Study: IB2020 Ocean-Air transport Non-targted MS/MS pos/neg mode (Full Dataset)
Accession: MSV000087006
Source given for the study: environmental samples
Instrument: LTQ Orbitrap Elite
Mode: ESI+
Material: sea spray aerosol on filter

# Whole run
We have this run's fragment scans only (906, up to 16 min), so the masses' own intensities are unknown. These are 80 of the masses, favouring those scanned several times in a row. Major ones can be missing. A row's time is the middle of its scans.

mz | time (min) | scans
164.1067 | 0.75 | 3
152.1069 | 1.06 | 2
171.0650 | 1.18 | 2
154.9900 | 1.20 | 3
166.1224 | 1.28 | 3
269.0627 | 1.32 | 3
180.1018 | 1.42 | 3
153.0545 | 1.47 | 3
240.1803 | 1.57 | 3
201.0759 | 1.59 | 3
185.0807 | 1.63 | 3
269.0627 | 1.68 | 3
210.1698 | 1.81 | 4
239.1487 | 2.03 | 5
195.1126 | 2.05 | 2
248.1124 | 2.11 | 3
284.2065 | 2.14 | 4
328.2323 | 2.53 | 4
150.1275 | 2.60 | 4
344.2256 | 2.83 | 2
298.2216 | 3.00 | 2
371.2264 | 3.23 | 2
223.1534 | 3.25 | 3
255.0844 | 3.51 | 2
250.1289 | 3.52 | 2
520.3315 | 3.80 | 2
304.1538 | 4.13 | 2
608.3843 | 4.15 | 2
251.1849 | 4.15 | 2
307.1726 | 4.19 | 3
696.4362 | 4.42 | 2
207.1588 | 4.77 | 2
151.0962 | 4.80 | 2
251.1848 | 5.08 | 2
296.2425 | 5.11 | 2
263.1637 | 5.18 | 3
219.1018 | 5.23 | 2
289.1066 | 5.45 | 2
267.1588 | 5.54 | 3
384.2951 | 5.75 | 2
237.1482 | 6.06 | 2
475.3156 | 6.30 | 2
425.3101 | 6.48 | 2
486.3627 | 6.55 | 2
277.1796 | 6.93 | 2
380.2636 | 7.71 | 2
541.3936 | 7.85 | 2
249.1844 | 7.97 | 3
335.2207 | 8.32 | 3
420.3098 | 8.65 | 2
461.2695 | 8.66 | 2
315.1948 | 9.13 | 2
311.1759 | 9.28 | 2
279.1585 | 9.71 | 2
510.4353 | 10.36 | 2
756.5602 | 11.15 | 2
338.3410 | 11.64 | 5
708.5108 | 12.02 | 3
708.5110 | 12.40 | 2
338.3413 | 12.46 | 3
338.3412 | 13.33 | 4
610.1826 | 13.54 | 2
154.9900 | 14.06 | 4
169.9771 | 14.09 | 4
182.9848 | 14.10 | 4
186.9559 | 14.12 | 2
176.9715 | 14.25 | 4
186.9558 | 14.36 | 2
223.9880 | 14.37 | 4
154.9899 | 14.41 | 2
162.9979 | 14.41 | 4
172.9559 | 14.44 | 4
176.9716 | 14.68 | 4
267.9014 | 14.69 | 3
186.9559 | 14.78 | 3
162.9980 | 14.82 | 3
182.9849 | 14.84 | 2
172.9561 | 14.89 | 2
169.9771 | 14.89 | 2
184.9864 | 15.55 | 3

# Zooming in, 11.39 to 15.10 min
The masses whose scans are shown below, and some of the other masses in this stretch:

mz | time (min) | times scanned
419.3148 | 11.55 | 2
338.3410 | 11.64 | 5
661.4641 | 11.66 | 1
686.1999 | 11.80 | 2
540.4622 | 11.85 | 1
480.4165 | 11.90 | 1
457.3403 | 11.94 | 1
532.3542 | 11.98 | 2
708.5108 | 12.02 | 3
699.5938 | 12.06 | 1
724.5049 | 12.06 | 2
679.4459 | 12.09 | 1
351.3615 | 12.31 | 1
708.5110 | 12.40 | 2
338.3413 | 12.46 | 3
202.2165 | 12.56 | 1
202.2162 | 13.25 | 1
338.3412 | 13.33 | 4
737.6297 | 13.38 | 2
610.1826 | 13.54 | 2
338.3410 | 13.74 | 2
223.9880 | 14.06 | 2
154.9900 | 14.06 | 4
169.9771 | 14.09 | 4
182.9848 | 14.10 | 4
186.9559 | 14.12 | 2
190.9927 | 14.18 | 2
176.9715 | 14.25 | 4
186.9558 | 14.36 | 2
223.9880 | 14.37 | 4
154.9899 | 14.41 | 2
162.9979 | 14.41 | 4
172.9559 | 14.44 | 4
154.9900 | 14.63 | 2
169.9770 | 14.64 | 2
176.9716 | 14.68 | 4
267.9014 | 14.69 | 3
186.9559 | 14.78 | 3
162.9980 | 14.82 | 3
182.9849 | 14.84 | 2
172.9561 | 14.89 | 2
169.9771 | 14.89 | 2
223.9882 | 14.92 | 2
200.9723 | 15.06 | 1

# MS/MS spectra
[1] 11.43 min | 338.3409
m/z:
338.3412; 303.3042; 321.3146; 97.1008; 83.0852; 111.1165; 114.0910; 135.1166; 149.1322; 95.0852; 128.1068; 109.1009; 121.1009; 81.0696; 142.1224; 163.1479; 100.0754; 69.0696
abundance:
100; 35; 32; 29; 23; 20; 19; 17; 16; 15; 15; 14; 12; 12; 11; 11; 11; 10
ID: Lipid FA 22:1 amide (C22H43NO, [M+H]+), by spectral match.
Fragment ions: 338.3412 C22H44NO+ precursor; 321.3146 C22H41O+ (loss of NH3); 303.3042 C22H39+ (loss of H2O + NH3); 163.1479 C12H19+; 149.1322 C11H17+; 142.1224 C8H16NO+ (loss of C14H28); 135.1166 C10H15+; 128.1068 C7H14NO+; 121.1009 C9H13+; 114.0910 C6H12NO+; 111.1165 C8H15+; 109.1009 C8H13+; 100.0754 C5H10NO+; 97.1008 C7H13+; 95.0852 C7H11+; 83.0852 C6H11+; 81.0696 C6H9+

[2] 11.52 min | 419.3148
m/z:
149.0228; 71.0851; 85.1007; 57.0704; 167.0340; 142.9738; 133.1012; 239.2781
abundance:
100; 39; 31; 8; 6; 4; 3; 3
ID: Formula candidates: C26H43O4+ 0.90. Top candidate: [M+H]+ of C26H42O4. Under C26H43O4+: assigned ions: 167.0340 C8H7O4+, 149.0228 C8H5O3+, 85.1007 C6H13+, 71.0851 C5H11+, 57.0704 C4H9+. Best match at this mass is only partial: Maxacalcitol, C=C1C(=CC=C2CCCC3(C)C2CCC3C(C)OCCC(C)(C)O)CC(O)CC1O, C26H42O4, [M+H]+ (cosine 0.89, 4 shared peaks).

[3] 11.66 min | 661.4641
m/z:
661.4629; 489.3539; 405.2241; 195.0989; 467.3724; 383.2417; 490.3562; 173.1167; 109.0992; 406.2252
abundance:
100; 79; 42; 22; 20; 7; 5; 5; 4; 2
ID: Tentative composition C37H66NaO8+.
Fragment ions: 661.4629 C37H66NaO8+ precursor; 489.3539 C28H50NaO5+ (loss of C9H16O3); 467.3724 C28H51O5+ (loss of C9H15NaO3); 405.2241 C21H34NaO6+; 383.2417 C21H35O6+; 195.0989 C9H16NaO3+; 173.1167 C9H17O3+

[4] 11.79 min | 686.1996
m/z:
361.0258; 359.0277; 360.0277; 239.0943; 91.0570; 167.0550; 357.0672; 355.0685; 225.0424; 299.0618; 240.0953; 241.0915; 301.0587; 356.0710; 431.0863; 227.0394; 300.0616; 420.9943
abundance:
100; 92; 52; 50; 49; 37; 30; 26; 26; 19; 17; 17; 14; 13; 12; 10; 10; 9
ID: Formula: undetermined. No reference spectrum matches.

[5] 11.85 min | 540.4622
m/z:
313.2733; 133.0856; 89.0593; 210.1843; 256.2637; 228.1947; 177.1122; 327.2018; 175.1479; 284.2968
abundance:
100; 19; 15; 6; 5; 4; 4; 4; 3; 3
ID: Tentative composition C32H62NO5+. This scan alone may not settle the call. (p = 0.67).
Fragment ions: 313.2733 C19H37O3+; 256.2637 C16H34NO+; 228.1947 C13H26NO2+; 210.1843 C13H24NO+

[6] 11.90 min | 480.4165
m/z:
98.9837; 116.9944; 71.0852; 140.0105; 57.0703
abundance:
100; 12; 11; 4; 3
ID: Tentative composition C26H59NO4P+. (p = 0.50).
Fragment ions: 98.9837 H4O4P+; 71.0852 C5H11+

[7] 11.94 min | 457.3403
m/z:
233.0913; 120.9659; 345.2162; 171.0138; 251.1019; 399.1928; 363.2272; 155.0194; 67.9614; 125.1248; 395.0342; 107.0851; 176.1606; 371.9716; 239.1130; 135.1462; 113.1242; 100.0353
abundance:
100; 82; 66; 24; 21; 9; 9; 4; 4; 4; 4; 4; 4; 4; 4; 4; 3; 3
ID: [M+Na]+ of C24H51O4P, probably Tris(2-ethylhexyl)phosphate, CCCCC(CC)COP(=O)(OCC(CC)CCCC)OCC(CC)CCCC. (p = 0.83).
Fragment ions: 345.2162 C16H35NaO4P+ (loss of C8H16); 233.0913 C8H19NaO4P+
Candidates for C24H51O4P [M+Na]+, with the chance of each: Tris(2-ethylhexyl)phosphate, CCCCC(CC)COP(=O)(OCC(CC)CCCC)OCC(CC)CCCC, p=0.83; trioctyl phosphate, CCCCCCCCOP(=O)(OCCCCCCCC)OCCCCCCCC, p=0.05; none of these, p=0.12

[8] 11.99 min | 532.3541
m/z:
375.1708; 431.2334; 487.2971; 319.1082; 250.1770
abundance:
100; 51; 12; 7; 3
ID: Precursor loses C2H7N to 487.2971. Formula candidates: C31H51NO4P+ 0.76. Top candidate: [M+H]+ of C31H50NO4P. Under C31H51NO4P+: peaks explained: 487.2971 C29H44O4P+, 431.2334 C25H36O4P+, 375.1708 C21H28O4P+, 319.1082 C17H20O4P+. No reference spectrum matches.

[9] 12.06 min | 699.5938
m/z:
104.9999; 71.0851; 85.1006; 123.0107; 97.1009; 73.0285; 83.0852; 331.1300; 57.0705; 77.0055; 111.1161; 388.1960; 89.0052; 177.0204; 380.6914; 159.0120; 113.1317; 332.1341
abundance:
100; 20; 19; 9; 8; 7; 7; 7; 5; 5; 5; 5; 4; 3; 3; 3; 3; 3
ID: C42H83O5S+; most likely C42H82O5S as [M+H]+. No structure assigned. (p = 0.86). Class: Carboxylic acids and derivatives.
Fragment ions: 123.0107 C3H7O3S+; 111.1161 C8H15+; 104.9999 C3H5O2S+; 97.1009 C7H13+; 89.0052 C3H5OS+; 85.1006 C6H13+; 83.0852 C6H11+; 77.0055 C2H5OS+; 73.0285 C3H5O2+; 71.0851 C5H11+; 57.0705 C4H9+

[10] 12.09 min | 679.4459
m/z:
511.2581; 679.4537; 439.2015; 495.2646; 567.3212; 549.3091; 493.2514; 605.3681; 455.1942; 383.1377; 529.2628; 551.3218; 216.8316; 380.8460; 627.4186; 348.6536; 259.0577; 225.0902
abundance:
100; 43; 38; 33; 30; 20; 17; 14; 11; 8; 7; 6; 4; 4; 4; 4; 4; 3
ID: Tentative composition C42H64O5P+. (p = 0.53).
Fragment ions: 679.4537 C42H64O5P+ precursor; 567.3212 C34H48O5P+ (loss of C8H16); 511.2581 C30H40O5P+ (loss of C12H24); 495.2646 C30H40O4P+ (loss of C12H24O); 439.2015 C26H32O4P+
Candidates for C42H63O5P [M+H]+, with the chance of each: CC(C)(C)c1ccc(OP(=O)(Oc2ccc(C(C)(C)C)cc2C(C)(C)C)Oc2ccc(C(C)(C)CO)cc2C(C)(C)C)c(C(C)(C)C)c1 (in silico), p=0.14; none of these, p=0.86

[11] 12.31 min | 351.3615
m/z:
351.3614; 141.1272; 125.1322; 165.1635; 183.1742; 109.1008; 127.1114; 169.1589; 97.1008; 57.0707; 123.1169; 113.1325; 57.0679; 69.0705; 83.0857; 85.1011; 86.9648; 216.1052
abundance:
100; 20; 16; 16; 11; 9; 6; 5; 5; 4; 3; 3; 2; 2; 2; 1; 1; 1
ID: Tentative composition C24H47O+. (p = 0.65).
Fragment ions: 351.3614 C24H47O+ precursor; 183.1742 C12H23O+ (loss of C12H24); 169.1589 C11H21O+ (loss of C13H26); 165.1635 C12H21+ (loss of C12H26O); 141.1272 C9H17O+; 127.1114 C8H15O+; 125.1322 C9H17+; 123.1169 C9H15+; 113.1325 C8H17+; 109.1008 C8H13+; 97.1008 C7H13+; 85.1011 C6H13+; 83.0857 C6H11+; 69.0705 C5H9+

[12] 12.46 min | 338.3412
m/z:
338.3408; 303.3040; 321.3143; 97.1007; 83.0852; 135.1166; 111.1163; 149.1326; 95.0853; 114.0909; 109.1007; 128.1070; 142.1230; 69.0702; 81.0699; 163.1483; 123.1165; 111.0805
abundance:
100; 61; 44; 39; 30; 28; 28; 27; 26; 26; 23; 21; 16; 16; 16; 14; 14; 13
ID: C22H44NO+; most likely C22H43NO as [M+H]+. No structure assigned. (p = 0.97). Class: Fatty Acyls.
Fragment ions: 338.3408 C22H44NO+ precursor; 321.3143 C22H41O+ (loss of NH3); 303.3040 C22H39+ (loss of H2O + NH3); 163.1483 C12H19+; 149.1326 C11H17+; 142.1230 C8H16NO+ (loss of C14H28); 135.1166 C10H15+; 128.1070 C7H14NO+; 123.1165 C9H15+; 114.0909 C6H12NO+; 111.1163 C8H15+; 111.0805 C7H11O+; 109.1007 C8H13+; 97.1007 C7H13+; 95.0853 C7H11+; 83.0852 C6H11+; 81.0699 C6H9+; 69.0702 C5H9+

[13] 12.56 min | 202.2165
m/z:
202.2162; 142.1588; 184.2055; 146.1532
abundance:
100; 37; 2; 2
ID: C12H28NO+; most likely C12H27NO as [M+H]+. No structure assigned. (p = 0.87).
Fragment ions: 202.2162 C12H28NO+ precursor; 184.2055 C12H26N+ (loss of H2O); 146.1532 C8H20NO+ (loss of C4H8); 142.1588 C9H20N+ (loss of C3H8O)

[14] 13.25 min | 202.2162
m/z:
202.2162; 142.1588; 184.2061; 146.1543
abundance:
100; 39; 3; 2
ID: C12H28NO+; most likely C12H27NO as [M+H]+. No structure assigned. (p = 0.87).
Fragment ions: 202.2162 C12H28NO+ precursor; 184.2061 C12H26N+ (loss of H2O); 146.1543 C8H20NO+ (loss of C4H8); 142.1588 C9H20N+ (loss of C3H8O)

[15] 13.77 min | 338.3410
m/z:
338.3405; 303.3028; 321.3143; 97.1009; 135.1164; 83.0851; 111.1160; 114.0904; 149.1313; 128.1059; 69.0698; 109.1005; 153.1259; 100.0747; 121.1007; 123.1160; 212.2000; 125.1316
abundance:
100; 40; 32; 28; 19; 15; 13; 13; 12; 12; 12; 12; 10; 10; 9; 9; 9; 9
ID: The ion is C22H44NO+. (p = 1.00).
Fragment ions: 338.3405 C22H44NO+ precursor; 321.3143 C22H41O+ (loss of NH3); 212.2000 C13H26NO+ (loss of C9H18); 149.1313 C11H17+; 135.1164 C10H15+; 128.1059 C7H14NO+; 125.1316 C9H17+; 123.1160 C9H15+; 121.1007 C9H13+; 114.0904 C6H12NO+; 111.1160 C8H15+; 109.1005 C8H13+; 100.0747 C5H10NO+; 97.1009 C7H13+; 83.0851 C6H11+; 69.0698 C5H9+

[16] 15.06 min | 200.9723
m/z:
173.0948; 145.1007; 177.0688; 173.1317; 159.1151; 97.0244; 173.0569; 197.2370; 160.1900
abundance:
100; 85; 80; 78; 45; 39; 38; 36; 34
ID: Reads as inorganic or metal-containing ion. This scan alone may not settle the call. (p = 0.78)

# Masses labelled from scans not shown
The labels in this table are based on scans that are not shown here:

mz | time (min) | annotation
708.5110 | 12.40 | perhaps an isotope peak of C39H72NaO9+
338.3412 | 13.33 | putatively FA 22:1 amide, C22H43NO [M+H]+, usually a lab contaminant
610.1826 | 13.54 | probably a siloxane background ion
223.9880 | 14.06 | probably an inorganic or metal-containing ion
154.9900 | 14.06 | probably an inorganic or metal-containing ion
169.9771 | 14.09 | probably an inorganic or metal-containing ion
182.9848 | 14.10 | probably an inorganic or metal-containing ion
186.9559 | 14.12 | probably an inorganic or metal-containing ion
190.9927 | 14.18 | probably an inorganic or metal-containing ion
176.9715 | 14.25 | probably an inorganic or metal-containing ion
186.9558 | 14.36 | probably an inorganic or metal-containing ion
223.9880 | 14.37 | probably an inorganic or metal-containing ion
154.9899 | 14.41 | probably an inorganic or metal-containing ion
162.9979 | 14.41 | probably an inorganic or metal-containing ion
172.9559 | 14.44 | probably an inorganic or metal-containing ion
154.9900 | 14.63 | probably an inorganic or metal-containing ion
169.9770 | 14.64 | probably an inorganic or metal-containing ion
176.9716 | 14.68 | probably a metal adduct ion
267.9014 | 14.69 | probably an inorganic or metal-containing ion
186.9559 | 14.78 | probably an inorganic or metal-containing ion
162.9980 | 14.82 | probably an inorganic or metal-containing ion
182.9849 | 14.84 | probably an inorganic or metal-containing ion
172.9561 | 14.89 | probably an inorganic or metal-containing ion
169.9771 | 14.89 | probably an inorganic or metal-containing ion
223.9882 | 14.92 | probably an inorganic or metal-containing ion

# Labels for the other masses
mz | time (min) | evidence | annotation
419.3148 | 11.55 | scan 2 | no label
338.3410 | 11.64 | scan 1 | putatively FA 22:1 amide, C22H43NO [M+H]+, usually a lab contaminant
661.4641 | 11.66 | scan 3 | tentatively C37H66NaO8+
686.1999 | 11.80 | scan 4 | no label
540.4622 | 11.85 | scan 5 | tentatively C32H62NO5+
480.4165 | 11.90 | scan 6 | tentatively C26H59NO4P+
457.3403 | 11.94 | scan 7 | likely Tris(2-ethylhexyl)phosphate, C24H51O4P [M+Na]+, usually a lab contaminant
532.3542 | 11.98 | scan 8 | no label
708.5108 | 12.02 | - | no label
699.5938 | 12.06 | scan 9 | probably C42H82O5S [M+H]+
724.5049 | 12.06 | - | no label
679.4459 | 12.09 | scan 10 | tentatively C42H64O5P+
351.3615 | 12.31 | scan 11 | tentatively C24H47O+
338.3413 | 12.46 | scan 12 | probably C22H43NO [M+H]+
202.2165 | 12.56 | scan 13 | probably C12H27NO [M+H]+
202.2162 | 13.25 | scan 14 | probably C12H27NO [M+H]+
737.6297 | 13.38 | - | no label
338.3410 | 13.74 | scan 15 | C22H44NO+
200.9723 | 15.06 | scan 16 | probably an inorganic or metal-containing ion